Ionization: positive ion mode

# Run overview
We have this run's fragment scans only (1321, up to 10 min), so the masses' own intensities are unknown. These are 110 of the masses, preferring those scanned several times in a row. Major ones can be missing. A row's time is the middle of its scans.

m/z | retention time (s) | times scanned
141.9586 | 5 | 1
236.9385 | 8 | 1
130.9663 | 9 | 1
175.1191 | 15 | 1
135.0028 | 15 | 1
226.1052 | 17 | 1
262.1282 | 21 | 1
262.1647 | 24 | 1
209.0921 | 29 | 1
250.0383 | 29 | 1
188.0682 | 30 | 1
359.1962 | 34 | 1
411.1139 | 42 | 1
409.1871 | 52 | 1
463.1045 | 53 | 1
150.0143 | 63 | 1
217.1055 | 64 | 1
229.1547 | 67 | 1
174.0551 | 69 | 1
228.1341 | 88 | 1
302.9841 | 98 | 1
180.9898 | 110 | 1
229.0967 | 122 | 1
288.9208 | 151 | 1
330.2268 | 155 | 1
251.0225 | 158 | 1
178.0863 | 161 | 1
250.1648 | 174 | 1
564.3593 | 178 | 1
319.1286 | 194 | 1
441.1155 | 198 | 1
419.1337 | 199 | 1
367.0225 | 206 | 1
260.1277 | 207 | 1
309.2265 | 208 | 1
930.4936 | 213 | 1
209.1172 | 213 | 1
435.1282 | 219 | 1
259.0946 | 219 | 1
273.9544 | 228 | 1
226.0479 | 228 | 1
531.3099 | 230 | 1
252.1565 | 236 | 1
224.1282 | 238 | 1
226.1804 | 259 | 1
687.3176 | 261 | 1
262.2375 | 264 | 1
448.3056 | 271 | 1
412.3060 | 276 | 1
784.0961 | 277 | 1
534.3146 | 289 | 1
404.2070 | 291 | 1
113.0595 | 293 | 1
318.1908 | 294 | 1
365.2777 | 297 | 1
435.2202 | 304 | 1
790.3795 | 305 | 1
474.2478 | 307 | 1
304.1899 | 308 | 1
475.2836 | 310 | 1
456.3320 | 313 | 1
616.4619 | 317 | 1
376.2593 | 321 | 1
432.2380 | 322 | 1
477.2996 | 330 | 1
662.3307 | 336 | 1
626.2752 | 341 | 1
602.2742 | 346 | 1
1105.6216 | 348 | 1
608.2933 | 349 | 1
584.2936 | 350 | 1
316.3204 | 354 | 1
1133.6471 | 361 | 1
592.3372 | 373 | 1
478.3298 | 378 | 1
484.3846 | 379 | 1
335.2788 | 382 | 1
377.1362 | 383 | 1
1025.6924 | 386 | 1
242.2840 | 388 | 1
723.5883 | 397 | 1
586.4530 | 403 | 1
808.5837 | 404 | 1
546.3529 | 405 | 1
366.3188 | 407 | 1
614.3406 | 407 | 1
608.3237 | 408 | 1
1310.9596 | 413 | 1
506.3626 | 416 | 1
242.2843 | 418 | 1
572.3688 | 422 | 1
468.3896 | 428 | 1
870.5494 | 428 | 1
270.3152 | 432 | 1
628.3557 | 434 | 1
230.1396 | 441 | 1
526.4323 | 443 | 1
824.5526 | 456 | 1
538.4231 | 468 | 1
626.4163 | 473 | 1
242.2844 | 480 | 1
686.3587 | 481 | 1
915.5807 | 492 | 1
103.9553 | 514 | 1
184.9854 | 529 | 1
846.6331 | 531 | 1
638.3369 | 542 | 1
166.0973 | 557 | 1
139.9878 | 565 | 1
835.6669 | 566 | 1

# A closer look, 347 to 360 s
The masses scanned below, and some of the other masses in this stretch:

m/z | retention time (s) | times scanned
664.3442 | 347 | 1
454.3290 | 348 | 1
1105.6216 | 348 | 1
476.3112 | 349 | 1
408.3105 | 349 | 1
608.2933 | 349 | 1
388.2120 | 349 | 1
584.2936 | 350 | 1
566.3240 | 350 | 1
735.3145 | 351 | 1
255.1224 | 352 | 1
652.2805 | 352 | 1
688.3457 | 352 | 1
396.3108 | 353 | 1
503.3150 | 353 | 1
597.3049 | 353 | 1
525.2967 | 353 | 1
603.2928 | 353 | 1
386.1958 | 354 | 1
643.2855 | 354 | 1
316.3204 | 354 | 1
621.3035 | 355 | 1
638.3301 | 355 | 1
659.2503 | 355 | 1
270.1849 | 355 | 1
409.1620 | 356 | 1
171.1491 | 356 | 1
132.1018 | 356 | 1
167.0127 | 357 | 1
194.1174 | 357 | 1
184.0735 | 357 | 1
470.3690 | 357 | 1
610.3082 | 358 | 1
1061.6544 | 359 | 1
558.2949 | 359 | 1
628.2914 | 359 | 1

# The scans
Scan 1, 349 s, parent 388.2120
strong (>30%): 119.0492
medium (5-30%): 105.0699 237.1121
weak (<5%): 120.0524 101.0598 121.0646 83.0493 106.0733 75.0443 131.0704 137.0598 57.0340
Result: Tentative composition C22H30NO5+. Confidence 0.83.

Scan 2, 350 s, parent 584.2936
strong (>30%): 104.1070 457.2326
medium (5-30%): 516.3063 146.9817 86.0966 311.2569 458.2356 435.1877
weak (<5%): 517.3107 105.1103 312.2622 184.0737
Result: Fragments with one fitting formula: 104.1070 C5H14NO+, 86.0966 C5H12N+.

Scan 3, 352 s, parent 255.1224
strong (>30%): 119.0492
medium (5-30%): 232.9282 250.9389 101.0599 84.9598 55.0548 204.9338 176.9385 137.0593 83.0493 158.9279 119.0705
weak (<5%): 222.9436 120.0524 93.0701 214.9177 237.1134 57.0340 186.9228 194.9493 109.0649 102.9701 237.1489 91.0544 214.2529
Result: Ion C13H19O5+, likely [M+H]+ of C13H18O5; structure open. Confidence 0.92. Likely class: Benzene and substituted derivatives.
Candidates for C13H18O5 [M+H]+, with the chance of each:
0.38 [3-hydroxy-2,2-bis(hydroxymethyl)propyl] 4-methylbenzoate, Cc1ccc(C(=O)OCC(CO)(CO)CO)cc1
0.62 other

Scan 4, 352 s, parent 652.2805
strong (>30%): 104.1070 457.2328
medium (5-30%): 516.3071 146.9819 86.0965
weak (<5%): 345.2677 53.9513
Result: Fragments with one fitting formula: 104.1070 C5H14NO+, 86.0965 C5H12N+.

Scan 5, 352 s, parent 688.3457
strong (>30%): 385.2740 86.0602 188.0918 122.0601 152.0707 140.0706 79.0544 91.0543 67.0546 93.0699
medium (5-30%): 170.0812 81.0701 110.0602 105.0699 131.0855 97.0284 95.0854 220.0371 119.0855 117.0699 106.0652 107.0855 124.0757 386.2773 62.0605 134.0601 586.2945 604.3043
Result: Fragments: 385.2740 C25H37O3+, 188.0918 C8H14NO4+, 86.0602 C4H8NO+. Tentatively CCC=CCC=CCC=CCC=CCC=CCC=CCCC(=O)OC(CO)COP(=O)(O)OCCNCC1(O)OCC(O)C(O)C1O or a related isomer (C33H54NO12P, [M+H]+). Confidence 0.52.

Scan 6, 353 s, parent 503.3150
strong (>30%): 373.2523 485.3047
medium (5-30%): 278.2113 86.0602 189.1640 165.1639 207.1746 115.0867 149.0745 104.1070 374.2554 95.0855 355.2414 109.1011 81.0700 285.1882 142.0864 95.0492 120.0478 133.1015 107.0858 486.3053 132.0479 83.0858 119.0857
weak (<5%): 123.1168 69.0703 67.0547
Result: Losses from the precursor: H2O to 485.3047. Assigned ions: 485.3047 C25H45N2O5S+, 373.2523 C19H37N2O3S+. Tentative composition C25H47N2O6S+. Confidence 0.69.

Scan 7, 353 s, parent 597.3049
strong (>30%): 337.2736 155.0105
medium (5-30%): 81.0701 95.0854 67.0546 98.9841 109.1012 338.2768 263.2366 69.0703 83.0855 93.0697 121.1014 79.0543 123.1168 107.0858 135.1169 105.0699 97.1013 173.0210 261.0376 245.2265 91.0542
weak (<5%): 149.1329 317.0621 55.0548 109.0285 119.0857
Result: Assigned product ions: 337.2736 C21H37O3+, 155.0105 C3H8O5P+, 95.0854 C7H11+, 81.0701 C6H9+. Tentatively the lipid LPI 18:2 (C27H49O12P, [M+H]+). Confidence 0.63.

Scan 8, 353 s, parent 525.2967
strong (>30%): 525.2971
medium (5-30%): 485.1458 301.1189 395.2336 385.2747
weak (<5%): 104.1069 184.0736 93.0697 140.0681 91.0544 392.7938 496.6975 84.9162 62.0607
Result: Tentative composition C30H41N2O6+. The call may need more than this one scan. Confidence 0.57.
Candidates for C30H40N2O6 [M+H]+, with the chance of each:
0.06 Ikarugamycin epoxide, COC(C)C1C(C)CC2C3CC4C=CC(=O)C5=C(O)C(CCCNC(=O)C=CCC4C2C2OC2C31)NC5=O
0.05 COC(C)C1C(C)CC2C3CC4C=CC(=O)C56CC(CCNC(=O)C=CCC4C3C3OC3C21)C(NC5=O)O6
0.03 COC(C)C1C(C)CC2C3CC4C=CC(=O)C5=C(O)C(CCCNC(=O)C=CCC4C3C3OC3C21)NC5=O (in silico)
0.86 other

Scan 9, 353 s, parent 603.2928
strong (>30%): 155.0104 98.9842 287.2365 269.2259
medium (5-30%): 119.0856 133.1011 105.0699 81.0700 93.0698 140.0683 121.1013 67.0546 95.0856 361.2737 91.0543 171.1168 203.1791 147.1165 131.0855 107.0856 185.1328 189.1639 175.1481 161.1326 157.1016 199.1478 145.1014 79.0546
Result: Fragment formulas: 287.2365 C20H31O+, 155.0104 C3H8O5P+, 98.9842 H4O4P+. Tentative composition C29H48O11P+. Confidence 0.69.

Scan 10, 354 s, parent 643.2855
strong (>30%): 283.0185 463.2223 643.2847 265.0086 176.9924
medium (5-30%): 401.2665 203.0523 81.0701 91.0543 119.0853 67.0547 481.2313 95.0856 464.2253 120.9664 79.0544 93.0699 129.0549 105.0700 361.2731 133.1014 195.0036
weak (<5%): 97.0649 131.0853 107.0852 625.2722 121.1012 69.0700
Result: Losses from the precursor: C6H10O5 to 481.2313, C6H12O6 to 463.2223. Tentatively the lipid LPI 20:4 (C29H49O12P, [M+Na]+). Confidence 0.50.

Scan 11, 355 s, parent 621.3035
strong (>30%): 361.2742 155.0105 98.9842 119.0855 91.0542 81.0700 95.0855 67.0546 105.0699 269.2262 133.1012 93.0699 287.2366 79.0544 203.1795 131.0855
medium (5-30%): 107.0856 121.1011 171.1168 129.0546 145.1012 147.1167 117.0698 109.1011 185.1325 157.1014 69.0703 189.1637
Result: Elutes with scan 10, and the two masses fit one molecule, C29H49O12P, as [M+Na]+ there and [M+H]+ here. Tentatively the lipid LPI 20:4 (C29H49O12P, [M+H]+). Confidence 0.64.

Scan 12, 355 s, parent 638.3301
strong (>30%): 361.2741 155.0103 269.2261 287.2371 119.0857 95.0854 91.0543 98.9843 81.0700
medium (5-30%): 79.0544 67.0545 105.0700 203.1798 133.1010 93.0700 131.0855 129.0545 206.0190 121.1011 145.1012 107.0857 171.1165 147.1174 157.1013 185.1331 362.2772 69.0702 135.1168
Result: Appears at about the same time as scan 10, and together they fit one molecule, C29H49O12P, as [M+Na]+ there and [M+NH4]+ here. Fragments: 361.2741 C23H37O3+, 269.2261 C20H29+, 155.0103 C3H8O5P+. Tentatively the lipid LPI 20:4 (C29H49O12P, [M+NH4]+). Confidence 0.57.

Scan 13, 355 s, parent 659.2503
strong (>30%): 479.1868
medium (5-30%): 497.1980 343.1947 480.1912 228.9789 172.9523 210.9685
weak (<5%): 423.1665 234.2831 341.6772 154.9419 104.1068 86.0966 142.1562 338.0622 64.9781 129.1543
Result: Losses from the precursor: C6H10O5 to 497.1980, C6H12O6 to 479.1868.

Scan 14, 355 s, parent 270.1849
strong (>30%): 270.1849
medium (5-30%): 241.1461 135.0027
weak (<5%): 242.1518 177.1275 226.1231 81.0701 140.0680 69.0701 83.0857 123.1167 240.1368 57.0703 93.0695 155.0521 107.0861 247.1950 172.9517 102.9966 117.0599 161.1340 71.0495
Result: Peaks explained: 226.1231 C15H16NO+, 177.1275 C12H17O+, 81.0701 C6H9+. Tentative composition C18H24NO+. Confidence 0.54.

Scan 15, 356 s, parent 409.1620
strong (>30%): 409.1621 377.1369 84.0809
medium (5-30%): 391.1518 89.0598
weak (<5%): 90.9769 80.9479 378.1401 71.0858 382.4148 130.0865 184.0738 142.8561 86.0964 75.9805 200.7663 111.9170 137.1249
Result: Losses from the precursor: H2O to 391.1518, CH4O to 377.1369. Fragments with one fitting formula: 130.0865 C6H12NO2+, 89.0598 C4H9O2+, 86.0964 C5H12N+, 84.0809 C5H10N+, 71.0858 C5H11+.

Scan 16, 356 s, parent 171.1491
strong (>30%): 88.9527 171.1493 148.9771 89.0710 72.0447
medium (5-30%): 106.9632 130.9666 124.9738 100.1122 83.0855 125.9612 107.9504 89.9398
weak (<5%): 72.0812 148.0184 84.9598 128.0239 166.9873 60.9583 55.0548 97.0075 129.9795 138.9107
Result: Fragments: 89.0710 C3H9N2O+, 72.0447 C3H6NO+. Ion C9H19N2O+, likely [M+H]+ of C9H18N2O; structure open. Much of the strong signal is not assigned to this ion.

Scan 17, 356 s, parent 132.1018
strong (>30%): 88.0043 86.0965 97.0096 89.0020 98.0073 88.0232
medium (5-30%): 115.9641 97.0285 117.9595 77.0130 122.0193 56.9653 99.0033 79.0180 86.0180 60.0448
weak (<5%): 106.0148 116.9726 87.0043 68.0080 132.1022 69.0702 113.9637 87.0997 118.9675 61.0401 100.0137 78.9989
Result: Losses from the precursor: CH2O2 to 86.0965. Ion formula C6H14NO2+; adduct and structure open. Much of the strong signal is not assigned to this ion.

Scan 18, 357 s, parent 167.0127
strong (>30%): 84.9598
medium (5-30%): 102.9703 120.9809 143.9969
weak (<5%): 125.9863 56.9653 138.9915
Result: Likely inorganic or metal-containing ion. Confidence 0.80.

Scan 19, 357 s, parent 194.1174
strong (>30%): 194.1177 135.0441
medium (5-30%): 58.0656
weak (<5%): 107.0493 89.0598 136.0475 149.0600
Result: Losses from the precursor: C3H9N to 135.0441. Peaks explained: 135.0441 C8H7O2+, 58.0656 C3H8N+. Tentatively (4-carboxyphenyl)methyl-trimethylazanium, C[N+](C)(C)Cc1ccc(C(=O)O)cc1 (C11H16NO2, [M]+). Confidence 0.58.
Candidates for C11H16NO2 [M]+, with the chance of each:
0.58 (4-carboxyphenyl)methyl-trimethylazanium, C[N+](C)(C)Cc1ccc(C(=O)O)cc1
0.06 (3-carboxyphenyl)methyl-trimethylazanium, C[N+](C)(C)Cc1cccc(C(=O)O)c1
0.36 other

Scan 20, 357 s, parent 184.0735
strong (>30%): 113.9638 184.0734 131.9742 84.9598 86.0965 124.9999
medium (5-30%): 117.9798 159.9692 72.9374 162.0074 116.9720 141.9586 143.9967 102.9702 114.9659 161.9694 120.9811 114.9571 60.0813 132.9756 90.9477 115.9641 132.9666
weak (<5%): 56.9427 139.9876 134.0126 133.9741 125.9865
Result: Losses from the precursor: C3H9N to 124.9999, H3PO4 to 86.0965. Ion formula C5H15NO4P+; adduct and structure open. Much of the strong signal is not assigned to this ion.

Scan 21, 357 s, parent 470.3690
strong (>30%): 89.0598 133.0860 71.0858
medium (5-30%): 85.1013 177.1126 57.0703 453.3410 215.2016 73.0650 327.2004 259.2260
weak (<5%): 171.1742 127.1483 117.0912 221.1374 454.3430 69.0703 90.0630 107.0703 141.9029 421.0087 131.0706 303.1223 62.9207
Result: Peaks explained: 133.0860 C6H13O3+, 89.0598 C4H9O2+. Tentatively CCCCCCCCCOCCOCCOCCOCCOCCOCCOCCO or a related isomer (C23H48O8, [M+NH4]+). Confidence 0.52. Likely class: Organooxygen compounds.
Candidates for C23H48O8 [M+NH4]+, with the chance of each:
0.41 CCCCCCCCCOCCOCCOCCOCCOCCOCCOCCO
0.03 CCC(C)CCCCCOCCOCCOCCOCCOCCOCCOCCO (in silico)
0.03 CC(C)CCCCCCOCCOCCOCCOCCOCCOCCOCCO (in silico)
0.53 other

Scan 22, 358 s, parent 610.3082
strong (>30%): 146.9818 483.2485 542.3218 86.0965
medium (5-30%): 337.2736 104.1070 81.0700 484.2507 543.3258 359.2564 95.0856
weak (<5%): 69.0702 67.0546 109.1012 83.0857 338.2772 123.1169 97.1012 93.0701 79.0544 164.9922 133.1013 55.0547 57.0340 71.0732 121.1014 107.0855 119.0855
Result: Fragments with one fitting formula: 104.1070 C5H14NO+, 95.0856 C7H11+, 86.0965 C5H12N+, 81.0700 C6H9+.

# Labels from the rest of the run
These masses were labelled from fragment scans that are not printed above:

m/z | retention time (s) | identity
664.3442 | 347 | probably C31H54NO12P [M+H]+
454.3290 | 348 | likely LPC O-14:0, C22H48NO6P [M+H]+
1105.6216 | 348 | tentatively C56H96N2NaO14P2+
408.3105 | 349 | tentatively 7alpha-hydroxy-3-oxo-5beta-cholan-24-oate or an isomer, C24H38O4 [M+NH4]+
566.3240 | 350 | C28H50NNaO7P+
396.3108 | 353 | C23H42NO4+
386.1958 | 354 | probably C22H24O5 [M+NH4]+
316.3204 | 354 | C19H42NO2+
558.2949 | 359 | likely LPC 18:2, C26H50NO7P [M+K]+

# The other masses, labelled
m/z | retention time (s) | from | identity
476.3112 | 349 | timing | probably [M+Na]+ of the molecule that gives 454.3290 (likely LPC O-14:0)
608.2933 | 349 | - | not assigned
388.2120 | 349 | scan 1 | tentatively C22H30NO5+
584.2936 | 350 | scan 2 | not assigned
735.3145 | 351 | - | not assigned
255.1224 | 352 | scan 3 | probably C13H18O5 [M+H]+
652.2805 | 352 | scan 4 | not assigned
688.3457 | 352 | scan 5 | tentatively CCC=CCC=CCC=CCC=CCC=CCC=CCCC(=O)OC(CO)COP(=O)(O)OCCNCC1(O)OCC(O)C(O)C1O or an isomer, C33H54NO12P [M+H]+
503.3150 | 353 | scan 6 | tentatively C25H47N2O6S+
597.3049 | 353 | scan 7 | tentatively LPI 18:2, C27H49O12P [M+H]+
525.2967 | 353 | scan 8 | tentatively C30H41N2O6+
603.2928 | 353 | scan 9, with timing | probably [M+H-H2O]+ of the molecule that gives 621.3035 (tentatively LPI 20:4)
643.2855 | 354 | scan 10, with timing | probably [M+Na]+ of the molecule that gives 621.3035 (tentatively LPI 20:4)
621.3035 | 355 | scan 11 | tentatively LPI 20:4, C29H49O12P [M+H]+
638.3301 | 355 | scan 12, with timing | probably [M+NH4]+ of the molecule that gives 621.3035 (tentatively LPI 20:4)
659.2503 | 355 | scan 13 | not assigned
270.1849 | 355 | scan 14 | tentatively C18H24NO+
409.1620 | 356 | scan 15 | not assigned
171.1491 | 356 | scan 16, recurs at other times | probably C9H18N2O [M+H]+ (the spectrum may be mixed) (perhaps background, or a peak's tail)
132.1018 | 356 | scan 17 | probably C6H14NO2+ (the spectrum may be mixed)
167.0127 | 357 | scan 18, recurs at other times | probably an inorganic or metal-containing ion (perhaps background, or a peak's tail)
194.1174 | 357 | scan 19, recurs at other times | tentatively (4-carboxyphenyl)methyl-trimethylazanium, C11H16NO2 [M]+, usually a lab contaminant (perhaps background, or a peak's tail)
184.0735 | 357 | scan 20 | probably C5H15NO4P+ (the spectrum may be mixed)
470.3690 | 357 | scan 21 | tentatively CCCCCCCCCOCCOCCOCCOCCOCCOCCOCCO or an isomer, C23H48O8 [M+NH4]+, usually a lab contaminant
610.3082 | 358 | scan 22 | not assigned
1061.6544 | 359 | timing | probably [2M+Na]+ of the molecule that gives 558.2949 (likely LPC 18:2)
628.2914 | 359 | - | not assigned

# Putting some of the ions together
- At 348 s, 2 masses probably come from one molecule, likely LPC O-14:0 (C22H48NO6P): 454.3290 [M+H]+ and 476.3112 [M+Na]+.
- At 355 s, 4 masses probably come from one molecule, tentatively LPI 20:4 (C29H49O12P): 621.3035 [M+H]+, 643.2855 [M+Na]+, 638.3301 [M+NH4]+ and 603.2928 [M+H-H2O]+.
- At 359 s, 2 masses probably come from one molecule, likely LPC 18:2 (C26H50NO7P): 558.2949 [M+K]+ and 1061.6544 [2M+Na]+.